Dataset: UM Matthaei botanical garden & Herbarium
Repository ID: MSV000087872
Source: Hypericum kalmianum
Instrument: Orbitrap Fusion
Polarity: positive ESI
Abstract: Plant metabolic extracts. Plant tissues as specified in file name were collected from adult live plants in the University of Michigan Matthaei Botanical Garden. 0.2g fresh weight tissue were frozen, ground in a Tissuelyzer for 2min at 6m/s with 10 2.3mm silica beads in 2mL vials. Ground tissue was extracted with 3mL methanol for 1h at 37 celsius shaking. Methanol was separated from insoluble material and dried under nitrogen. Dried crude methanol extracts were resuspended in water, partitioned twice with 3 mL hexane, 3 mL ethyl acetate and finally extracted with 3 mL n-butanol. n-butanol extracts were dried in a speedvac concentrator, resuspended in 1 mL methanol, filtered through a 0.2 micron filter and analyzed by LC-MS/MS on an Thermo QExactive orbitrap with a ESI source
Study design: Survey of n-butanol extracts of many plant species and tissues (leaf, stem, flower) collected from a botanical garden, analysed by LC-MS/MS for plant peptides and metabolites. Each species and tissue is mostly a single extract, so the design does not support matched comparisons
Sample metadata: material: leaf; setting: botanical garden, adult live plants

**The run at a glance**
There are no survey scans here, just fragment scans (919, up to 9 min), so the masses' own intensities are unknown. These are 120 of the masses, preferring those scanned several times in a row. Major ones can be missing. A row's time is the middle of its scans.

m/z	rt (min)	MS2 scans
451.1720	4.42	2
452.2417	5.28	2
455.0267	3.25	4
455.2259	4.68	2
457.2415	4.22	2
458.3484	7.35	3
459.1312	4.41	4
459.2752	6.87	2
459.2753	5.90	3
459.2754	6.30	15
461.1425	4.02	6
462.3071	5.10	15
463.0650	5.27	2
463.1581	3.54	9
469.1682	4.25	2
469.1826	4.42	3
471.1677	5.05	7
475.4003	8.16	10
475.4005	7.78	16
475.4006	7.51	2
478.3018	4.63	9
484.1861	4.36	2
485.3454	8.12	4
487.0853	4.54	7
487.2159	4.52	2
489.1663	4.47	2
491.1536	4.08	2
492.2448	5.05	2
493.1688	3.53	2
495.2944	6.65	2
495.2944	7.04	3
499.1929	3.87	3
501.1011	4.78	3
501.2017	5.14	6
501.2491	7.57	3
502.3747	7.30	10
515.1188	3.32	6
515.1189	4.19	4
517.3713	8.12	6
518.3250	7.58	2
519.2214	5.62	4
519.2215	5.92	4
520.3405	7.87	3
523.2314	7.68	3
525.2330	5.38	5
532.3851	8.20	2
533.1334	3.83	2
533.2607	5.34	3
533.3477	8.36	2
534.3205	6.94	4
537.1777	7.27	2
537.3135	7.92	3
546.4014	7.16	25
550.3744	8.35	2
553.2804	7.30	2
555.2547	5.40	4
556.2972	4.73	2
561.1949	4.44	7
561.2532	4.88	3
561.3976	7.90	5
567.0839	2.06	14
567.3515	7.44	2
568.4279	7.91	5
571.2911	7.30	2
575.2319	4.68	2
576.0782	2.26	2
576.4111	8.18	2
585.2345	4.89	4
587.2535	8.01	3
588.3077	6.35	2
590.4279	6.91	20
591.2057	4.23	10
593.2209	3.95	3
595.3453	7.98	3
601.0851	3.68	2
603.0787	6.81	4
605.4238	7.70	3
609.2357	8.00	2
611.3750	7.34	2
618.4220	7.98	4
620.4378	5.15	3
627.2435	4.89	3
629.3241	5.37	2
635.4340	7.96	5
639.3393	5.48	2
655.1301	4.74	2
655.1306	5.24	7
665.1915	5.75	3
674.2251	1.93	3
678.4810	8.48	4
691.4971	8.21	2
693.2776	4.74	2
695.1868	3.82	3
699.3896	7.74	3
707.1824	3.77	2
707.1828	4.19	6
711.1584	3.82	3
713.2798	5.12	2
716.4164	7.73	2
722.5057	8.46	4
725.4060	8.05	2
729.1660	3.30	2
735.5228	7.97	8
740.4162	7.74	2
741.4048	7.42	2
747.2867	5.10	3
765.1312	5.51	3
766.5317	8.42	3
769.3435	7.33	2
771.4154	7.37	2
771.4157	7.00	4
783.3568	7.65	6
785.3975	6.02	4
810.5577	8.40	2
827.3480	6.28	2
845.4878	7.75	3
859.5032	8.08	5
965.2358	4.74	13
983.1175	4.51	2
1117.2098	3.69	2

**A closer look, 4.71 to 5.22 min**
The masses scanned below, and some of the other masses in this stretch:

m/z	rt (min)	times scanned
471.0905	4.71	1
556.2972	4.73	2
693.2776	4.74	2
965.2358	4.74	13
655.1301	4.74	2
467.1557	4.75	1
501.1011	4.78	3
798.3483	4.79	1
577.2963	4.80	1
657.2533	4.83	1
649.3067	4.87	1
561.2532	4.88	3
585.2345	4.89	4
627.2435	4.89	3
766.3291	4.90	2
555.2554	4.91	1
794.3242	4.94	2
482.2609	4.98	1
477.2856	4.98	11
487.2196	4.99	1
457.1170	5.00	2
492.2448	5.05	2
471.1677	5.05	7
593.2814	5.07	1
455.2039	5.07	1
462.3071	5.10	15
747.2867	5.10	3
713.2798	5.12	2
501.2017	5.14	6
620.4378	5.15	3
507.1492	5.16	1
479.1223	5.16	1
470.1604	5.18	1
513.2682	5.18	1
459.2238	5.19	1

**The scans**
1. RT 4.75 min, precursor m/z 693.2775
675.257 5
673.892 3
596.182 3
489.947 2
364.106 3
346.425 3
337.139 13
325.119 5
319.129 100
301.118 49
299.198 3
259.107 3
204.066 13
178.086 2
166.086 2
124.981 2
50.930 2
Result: C35H41N4O11+; most likely C35H40N4O11 as [M+H]+. No structure assigned. Confidence 0.74.
Peaks:
204.066 C11H10NO3+
301.118 C16H17N2O4+
319.129 C16H19N2O5+
325.119 C18H17N2O4+
337.139 C16H21N2O6+
Possible structures for C35H40N4O11 [M+H]+ (probability):
COC(=O)C1C(=O)c2c([nH]c(Cc3[nH]c(C=O)c(C)c3CCO)c2C)C1c1[nH]c(C=C2NC(=O)C(C(O)CO)=C2CO)c(C)c1CCC(=O)O (in silico), p=0.11
something else, p=0.89

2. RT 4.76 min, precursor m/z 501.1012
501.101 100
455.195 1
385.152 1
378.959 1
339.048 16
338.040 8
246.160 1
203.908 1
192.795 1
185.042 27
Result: [M+Na]+ of C22H22O12; a weak lead is Isorhamnetin-3-O-glucoside, COc1cc(-c2oc3cc(O)cc(O)c3c(=O)c2OC2OC(CO)C(O)C(O)C2O)ccc1O or something close to it. Confidence 0.65. Likely class: Flavonoids.
Peaks:
185.042 C6H10NaO5+
338.040 C16H11NaO7+•
339.048 C16H12NaO7+
501.101 C22H22NaO12+ (precursor)

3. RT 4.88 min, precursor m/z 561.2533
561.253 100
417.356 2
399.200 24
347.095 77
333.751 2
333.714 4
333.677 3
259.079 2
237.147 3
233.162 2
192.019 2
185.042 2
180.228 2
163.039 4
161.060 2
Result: Tentative composition C24H42NaO13+. Confidence 0.66.
Peaks:
163.039 C9H7O3+
237.147 C12H22NaO3+
347.095 C12H20NaO10+
399.200 C18H32NaO8+
561.253 C24H42NaO13+ (precursor)

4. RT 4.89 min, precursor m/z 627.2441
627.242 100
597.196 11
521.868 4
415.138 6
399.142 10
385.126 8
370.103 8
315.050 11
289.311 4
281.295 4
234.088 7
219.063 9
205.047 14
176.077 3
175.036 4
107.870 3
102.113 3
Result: Tentative composition C31H40NaO12+. This scan alone may not settle the call. Confidence 0.68.
Peaks:
175.036 C8H8NaO3+
205.047 C9H10NaO4+
219.063 C10H12NaO4+
234.088 C11H15NaO4+•
315.050 C16H11O7+
385.126 C19H22NaO7+
399.142 C20H24NaO7+
597.196 C29H34NaO12+ loss of C2H6
627.242 C31H40NaO12+ (precursor)

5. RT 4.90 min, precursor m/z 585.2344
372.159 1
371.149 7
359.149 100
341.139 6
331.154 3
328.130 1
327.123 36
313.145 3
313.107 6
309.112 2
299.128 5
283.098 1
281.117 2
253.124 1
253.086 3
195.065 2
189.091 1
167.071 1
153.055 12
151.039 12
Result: C31H37O11+; most likely C31H36O11 as [M+H]+. No structure assigned. Confidence 0.78.
Peaks:
151.039 C8H7O3+
153.055 C8H9O3+
299.128 C18H19O4+
313.107 C18H17O5+
327.123 C19H19O5+
341.139 C20H21O5+
359.149 C20H23O6+
371.149 C21H23O6+

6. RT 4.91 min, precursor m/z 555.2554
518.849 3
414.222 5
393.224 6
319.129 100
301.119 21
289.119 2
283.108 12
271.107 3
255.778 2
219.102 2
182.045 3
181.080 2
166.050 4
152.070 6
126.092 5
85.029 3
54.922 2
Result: C26H39N2O11+; most likely C26H38N2O11 as [M+H]+. No structure assigned. Confidence 0.75.
Peaks:
126.092 C7H12NO+
152.070 C8H10NO2+
166.050 C8H8NO3+
283.108 C16H15N2O3+
301.119 C16H17N2O4+
319.129 C16H19N2O5+
393.224 C17H33N2O8+

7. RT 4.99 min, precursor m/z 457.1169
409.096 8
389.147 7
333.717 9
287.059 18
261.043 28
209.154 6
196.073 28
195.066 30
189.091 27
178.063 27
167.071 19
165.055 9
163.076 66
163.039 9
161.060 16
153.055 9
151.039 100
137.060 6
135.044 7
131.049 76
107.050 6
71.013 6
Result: C20H25O10S+; most likely C20H24O10S as [M+H]+. No structure assigned. Confidence 0.79.
Peaks:
71.013 C3H3O2+
107.050 C7H7O+
131.049 C9H7O+
135.044 C8H7O2+
137.060 C8H9O2+
151.039 C8H7O3+
153.055 C8H9O3+
161.060 C10H9O2+
163.039 C9H7O3+
163.076 C10H11O2+
165.055 C9H9O3+
167.071 C9H11O3+
178.063 C10H10O3+•
189.091 C12H13O2+
195.066 C10H11O4+
196.073 C10H12O4+•
209.154 C13H21O2+
261.043 C10H13O6S+
287.059 C12H15O6S+
409.096 C19H21O8S+ loss of CH4O2
Possible structures for C20H24O10S [M+H]+ (probability):
COc1cc(C(=O)C(CO)Oc2ccc(CCCOS(=O)(=O)O)cc2OC)ccc1O (in silico), p=0.20
something else, p=0.80

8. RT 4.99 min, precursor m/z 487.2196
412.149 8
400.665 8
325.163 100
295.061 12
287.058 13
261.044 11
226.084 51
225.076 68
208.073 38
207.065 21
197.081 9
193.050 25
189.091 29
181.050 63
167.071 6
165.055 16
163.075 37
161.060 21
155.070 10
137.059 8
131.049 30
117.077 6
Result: Tentative composition C23H35O11+. This scan alone may not settle the call. Confidence 0.63.
Peaks:
131.049 C9H7O+
137.059 C8H9O2+
155.070 C8H11O3+
161.060 C10H9O2+
163.075 C10H11O2+
165.055 C9H9O3+
167.071 C9H11O3+
181.050 C9H9O4+
189.091 C12H13O2+
193.050 C10H9O4+
197.081 C10H13O4+
207.065 C11H11O4+
208.073 C11H12O4+•
225.076 C11H13O5+
226.084 C11H14O5+•
261.044 C6H13O11+

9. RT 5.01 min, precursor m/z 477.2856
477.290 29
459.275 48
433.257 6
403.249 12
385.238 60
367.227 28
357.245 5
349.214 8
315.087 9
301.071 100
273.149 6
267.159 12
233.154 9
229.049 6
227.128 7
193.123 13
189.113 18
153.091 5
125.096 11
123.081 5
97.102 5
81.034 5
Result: The ion is C27H41O7+. Confidence 0.99.
Peaks:
81.034 C5H5O+
97.102 C7H13+
123.081 C8H11O+
125.096 C8H13O+
153.091 C9H13O2+
189.113 C9H17O4+
193.123 C12H17O2+
227.128 C12H19O4+
229.049 C13H9O4+
233.154 C15H21O2+
267.159 C15H23O4+
273.149 C17H21O3+
357.245 C23H33O3+
367.227 C24H31O3+
385.238 C24H33O4+ loss of C3H8O3
403.249 C24H35O5+ loss of C3H6O2
433.257 C25H37O6+ loss of C2H4O
459.275 C27H39O6+ loss of H2O
477.290 C27H41O7+ (precursor)

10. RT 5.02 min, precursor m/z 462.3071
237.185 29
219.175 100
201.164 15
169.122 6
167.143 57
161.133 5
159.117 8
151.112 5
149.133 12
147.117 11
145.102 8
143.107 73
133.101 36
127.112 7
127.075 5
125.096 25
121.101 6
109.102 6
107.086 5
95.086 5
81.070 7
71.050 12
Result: C23H44NO8+; most likely C23H40O8 as [M+NH4]+. No structure assigned. Confidence 0.81.
Peaks:
71.050 C4H7O+
81.070 C6H9+
95.086 C7H11+
107.086 C8H11+
109.102 C8H13+
121.101 C9H13+
125.096 C8H13O+
127.075 C7H11O2+
127.112 C8H15O+
133.101 C10H13+
143.107 C8H15O2+
145.102 C11H13+
147.117 C11H15+
149.133 C11H17+
151.112 C10H15O+
159.117 C12H15+
161.133 C12H17+
167.143 C11H19O+
169.122 C10H17O2+
201.164 C15H21+
219.175 C15H23O+
237.185 C15H25O2+

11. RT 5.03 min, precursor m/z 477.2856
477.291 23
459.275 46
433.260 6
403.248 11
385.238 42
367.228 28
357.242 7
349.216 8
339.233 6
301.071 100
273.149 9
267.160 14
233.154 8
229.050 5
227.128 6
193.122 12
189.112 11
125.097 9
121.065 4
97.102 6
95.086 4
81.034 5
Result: The ion is C27H41O7+. Confidence 0.99.
Peaks:
81.034 C5H5O+
95.086 C7H11+
97.102 C7H13+
121.065 C8H9O+
125.097 C8H13O+
189.112 C9H17O4+
193.122 C12H17O2+
227.128 C12H19O4+
229.050 C13H9O4+
233.154 C15H21O2+
267.160 C15H23O4+
273.149 C17H21O3+
339.233 C23H31O2+
349.216 C24H29O2+
357.242 C23H33O3+
367.228 C24H31O3+
385.238 C24H33O4+ loss of C3H8O3
403.248 C24H35O5+ loss of C3H6O2
433.260 C25H37O6+ loss of C2H4O
459.275 C27H39O6+ loss of H2O
477.291 C27H41O7+ (precursor)

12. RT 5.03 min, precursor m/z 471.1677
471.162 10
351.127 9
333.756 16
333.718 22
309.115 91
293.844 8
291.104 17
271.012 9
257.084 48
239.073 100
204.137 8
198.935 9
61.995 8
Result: Tentative composition C25H27O9+. This scan alone may not settle the call.

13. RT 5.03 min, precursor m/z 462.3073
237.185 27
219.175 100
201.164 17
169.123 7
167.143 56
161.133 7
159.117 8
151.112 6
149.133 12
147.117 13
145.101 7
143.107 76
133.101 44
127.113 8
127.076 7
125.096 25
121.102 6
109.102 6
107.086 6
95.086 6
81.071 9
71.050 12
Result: C23H44NO8+; most likely C23H40O8 as [M+NH4]+. No structure assigned. Confidence 0.81.
Peaks:
71.050 C4H7O+
81.071 C6H9+
95.086 C7H11+
107.086 C8H11+
109.102 C8H13+
121.102 C9H13+
125.096 C8H13O+
127.076 C7H11O2+
127.113 C8H15O+
133.101 C10H13+
143.107 C8H15O2+
145.101 C11H13+
147.117 C11H15+
149.133 C11H17+
151.112 C10H15O+
159.117 C12H15+
161.133 C12H17+
167.143 C11H19O+
169.123 C10H17O2+
201.164 C15H21+
219.175 C15H23O+
237.185 C15H25O2+

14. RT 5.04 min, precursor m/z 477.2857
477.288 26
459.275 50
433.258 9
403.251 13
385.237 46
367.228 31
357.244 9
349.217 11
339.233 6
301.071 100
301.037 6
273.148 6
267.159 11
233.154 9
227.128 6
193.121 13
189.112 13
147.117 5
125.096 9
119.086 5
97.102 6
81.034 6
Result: The ion is C27H41O7+. Confidence 0.99.
Peaks:
81.034 C5H5O+
97.102 C7H13+
119.086 C9H11+
125.096 C8H13O+
147.117 C11H15+
189.112 C9H17O4+
227.128 C12H19O4+
233.154 C15H21O2+
267.159 C15H23O4+
273.148 C17H21O3+
339.233 C23H31O2+
349.217 C24H29O2+
357.244 C23H33O3+
367.228 C24H31O3+
385.237 C24H33O4+ loss of C3H8O3
433.258 C25H37O6+ loss of C2H4O
459.275 C27H39O6+ loss of H2O
477.288 C27H41O7+ (precursor)

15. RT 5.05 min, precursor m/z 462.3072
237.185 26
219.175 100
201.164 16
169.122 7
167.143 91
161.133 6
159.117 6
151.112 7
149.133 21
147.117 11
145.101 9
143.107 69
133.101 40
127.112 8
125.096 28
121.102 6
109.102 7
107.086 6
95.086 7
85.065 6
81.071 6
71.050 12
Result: C23H44NO8+; most likely C23H40O8 as [M+NH4]+. No structure assigned. Confidence 0.81.
Peaks:
71.050 C4H7O+
81.071 C6H9+
85.065 C5H9O+
95.086 C7H11+
107.086 C8H11+
109.102 C8H13+
121.102 C9H13+
125.096 C8H13O+
127.112 C8H15O+
133.101 C10H13+
143.107 C8H15O2+
145.101 C11H13+
147.117 C11H15+
149.133 C11H17+
151.112 C10H15O+
159.117 C12H15+
161.133 C12H17+
167.143 C11H19O+
169.122 C10H17O2+
201.164 C15H21+
219.175 C15H23O+
237.185 C15H25O2+

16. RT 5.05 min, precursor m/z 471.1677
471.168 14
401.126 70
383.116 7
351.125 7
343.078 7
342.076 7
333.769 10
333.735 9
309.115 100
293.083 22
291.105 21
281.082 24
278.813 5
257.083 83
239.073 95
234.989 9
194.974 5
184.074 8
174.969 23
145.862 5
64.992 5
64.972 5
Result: Tentative composition C25H27O9+. This scan alone may not settle the call.

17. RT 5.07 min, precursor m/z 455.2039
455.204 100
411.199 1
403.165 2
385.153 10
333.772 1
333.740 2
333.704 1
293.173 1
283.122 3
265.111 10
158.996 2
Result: Tentative composition C24H32NaO7+. This scan alone may not settle the call.

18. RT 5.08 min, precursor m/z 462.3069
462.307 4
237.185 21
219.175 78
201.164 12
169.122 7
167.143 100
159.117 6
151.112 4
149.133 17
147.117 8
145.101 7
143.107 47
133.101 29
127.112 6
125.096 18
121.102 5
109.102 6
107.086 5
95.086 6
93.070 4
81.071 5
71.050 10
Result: C23H44NO8+; most likely C23H40O8 as [M+NH4]+. No structure assigned. Confidence 0.81.
Peaks:
71.050 C4H7O+
81.071 C6H9+
95.086 C7H11+
107.086 C8H11+
109.102 C8H13+
121.102 C9H13+
125.096 C8H13O+
127.112 C8H15O+
133.101 C10H13+
143.107 C8H15O2+
145.101 C11H13+
147.117 C11H15+
149.133 C11H17+
151.112 C10H15O+
159.117 C12H15+
167.143 C11H19O+
169.122 C10H17O2+
201.164 C15H21+
219.175 C15H23O+
237.185 C15H25O2+
462.307 C23H44NO8+ (precursor)

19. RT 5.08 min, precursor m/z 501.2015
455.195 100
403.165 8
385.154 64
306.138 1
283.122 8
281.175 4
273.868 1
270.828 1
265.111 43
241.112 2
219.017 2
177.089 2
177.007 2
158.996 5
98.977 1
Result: Tentative formulas, best first: C21H33N4O8S+, score 0.15. Losses from the precursor: CH2O2 to 455.195.

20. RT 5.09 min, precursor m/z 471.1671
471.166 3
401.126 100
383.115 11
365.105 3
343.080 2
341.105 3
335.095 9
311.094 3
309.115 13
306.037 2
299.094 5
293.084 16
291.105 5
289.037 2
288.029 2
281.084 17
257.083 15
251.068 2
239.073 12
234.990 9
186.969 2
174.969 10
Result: Tentative composition C25H27O9+. This scan alone may not settle the call.

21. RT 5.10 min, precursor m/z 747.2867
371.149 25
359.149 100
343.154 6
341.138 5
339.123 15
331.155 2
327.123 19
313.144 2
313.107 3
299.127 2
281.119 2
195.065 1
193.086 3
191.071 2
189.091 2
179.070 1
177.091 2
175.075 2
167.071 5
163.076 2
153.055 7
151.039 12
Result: Tentative composition C37H47O16+. Confidence 0.73.
Peaks:
151.039 C8H7O3+
153.055 C8H9O3+
167.071 C9H11O3+
327.123 C19H19O5+
339.123 C20H19O5+
341.138 C20H21O5+
343.154 C20H23O5+
359.149 C20H23O6+
371.149 C21H23O6+

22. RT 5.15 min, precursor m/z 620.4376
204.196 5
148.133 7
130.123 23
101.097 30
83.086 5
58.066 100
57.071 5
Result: Tentative formulas, best first: C32H62NO10+, score 0.75. Assuming C32H62NO10+: fragment formulas: 204.196 C11H26NO2+, 101.097 C6H13O+, 83.086 C6H11+, 57.071 C4H9+.

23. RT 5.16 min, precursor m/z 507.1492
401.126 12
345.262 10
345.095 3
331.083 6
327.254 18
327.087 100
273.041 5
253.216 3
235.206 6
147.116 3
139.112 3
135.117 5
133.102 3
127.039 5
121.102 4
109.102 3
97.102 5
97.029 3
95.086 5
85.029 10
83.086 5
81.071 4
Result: Tentative composition C24H27O12+. Confidence 0.90.
Peaks:
81.071 C6H9+
83.086 C6H11+
85.029 C4H5O2+
95.086 C7H11+
97.102 C7H13+
121.102 C9H13+
127.039 C6H7O3+
135.117 C10H15+
273.041 C14H9O6+
327.087 C18H15O6+
331.083 C17H15O7+
Possible structures for C24H26O12 [M+H]+ (probability):
Caryatin glucoside, COc1c(-c2ccc(COC3OC(CO)C(O)C(O)C3O)c(O)c2)oc2cc(O)cc(OC)c2c1=O, p=0.15
something else, p=0.85

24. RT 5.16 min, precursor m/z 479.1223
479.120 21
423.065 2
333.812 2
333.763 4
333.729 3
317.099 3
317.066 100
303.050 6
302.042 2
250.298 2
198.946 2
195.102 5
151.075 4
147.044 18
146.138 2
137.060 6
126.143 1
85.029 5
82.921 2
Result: Tentative composition C15H27O17+. Possibly formed in the source. Much of the strong signal is not assigned to this ion.

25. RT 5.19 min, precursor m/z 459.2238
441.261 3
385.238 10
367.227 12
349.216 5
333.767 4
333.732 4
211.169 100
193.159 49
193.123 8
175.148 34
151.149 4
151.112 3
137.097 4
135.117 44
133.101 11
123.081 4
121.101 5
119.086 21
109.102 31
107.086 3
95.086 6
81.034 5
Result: [M+H]+ of C22H34O10; a weak lead is CC1=CC(=O)CC(C)(C)C1CCC(C)OC1OC(COC(=O)CC(=O)O)C(O)C(O)C1O or something close to it. Confidence 0.68. Likely class: Fatty Acyls.
Peaks:
81.034 C5H5O+
95.086 C7H11+
109.102 C8H13+
119.086 C9H11+
121.101 C9H13+
123.081 C8H11O+
133.101 C10H13+
135.117 C10H15+
137.097 C9H13O+
151.149 C11H19+
175.148 C13H19+
193.123 C12H17O2+
193.159 C13H21O+
211.169 C13H23O2+

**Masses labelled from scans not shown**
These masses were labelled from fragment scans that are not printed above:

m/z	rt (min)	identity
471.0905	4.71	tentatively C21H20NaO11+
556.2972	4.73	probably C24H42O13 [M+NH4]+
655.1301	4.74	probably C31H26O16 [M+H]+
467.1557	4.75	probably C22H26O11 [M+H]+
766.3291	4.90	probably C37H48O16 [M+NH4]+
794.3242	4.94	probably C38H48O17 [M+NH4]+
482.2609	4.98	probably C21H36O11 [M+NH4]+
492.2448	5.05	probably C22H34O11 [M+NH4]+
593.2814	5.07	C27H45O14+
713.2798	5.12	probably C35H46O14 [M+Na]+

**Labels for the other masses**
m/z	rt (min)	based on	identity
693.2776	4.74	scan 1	probably C35H40N4O11 [M+H]+
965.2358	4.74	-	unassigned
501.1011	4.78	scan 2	tentatively Isorhamnetin-3-O-glucoside or an isomer, C22H22O12 [M+Na]+
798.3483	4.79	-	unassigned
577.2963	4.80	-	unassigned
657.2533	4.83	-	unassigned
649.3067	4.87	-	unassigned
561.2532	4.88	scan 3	tentatively C24H42NaO13+
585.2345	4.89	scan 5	probably C31H36O11 [M+H]+
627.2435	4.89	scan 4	tentatively C31H40NaO12+
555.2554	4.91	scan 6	probably C26H38N2O11 [M+H]+
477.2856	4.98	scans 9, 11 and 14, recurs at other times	C27H41O7+ (perhaps background, or a peak's tail)
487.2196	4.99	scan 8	tentatively C23H35O11+
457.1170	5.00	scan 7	probably C20H24O10S [M+H]+
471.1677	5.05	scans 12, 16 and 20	tentatively C25H27O9+
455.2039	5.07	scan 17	tentatively C24H32NaO7+
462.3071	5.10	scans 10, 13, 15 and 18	probably C23H40O8 [M+NH4]+
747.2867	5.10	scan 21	tentatively C37H47O16+
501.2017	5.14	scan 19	unassigned
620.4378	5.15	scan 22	unassigned
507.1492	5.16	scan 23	tentatively C24H27O12+
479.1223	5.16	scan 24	tentatively C15H27O17+ (the spectrum may be mixed)
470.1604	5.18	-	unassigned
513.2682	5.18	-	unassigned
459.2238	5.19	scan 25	tentatively CC1=CC(=O)CC(C)(C)C1CCC(C)OC1OC(COC(=O)CC(=O)O)C(O)C(O)C1O or an isomer, C22H34O10 [M+H]+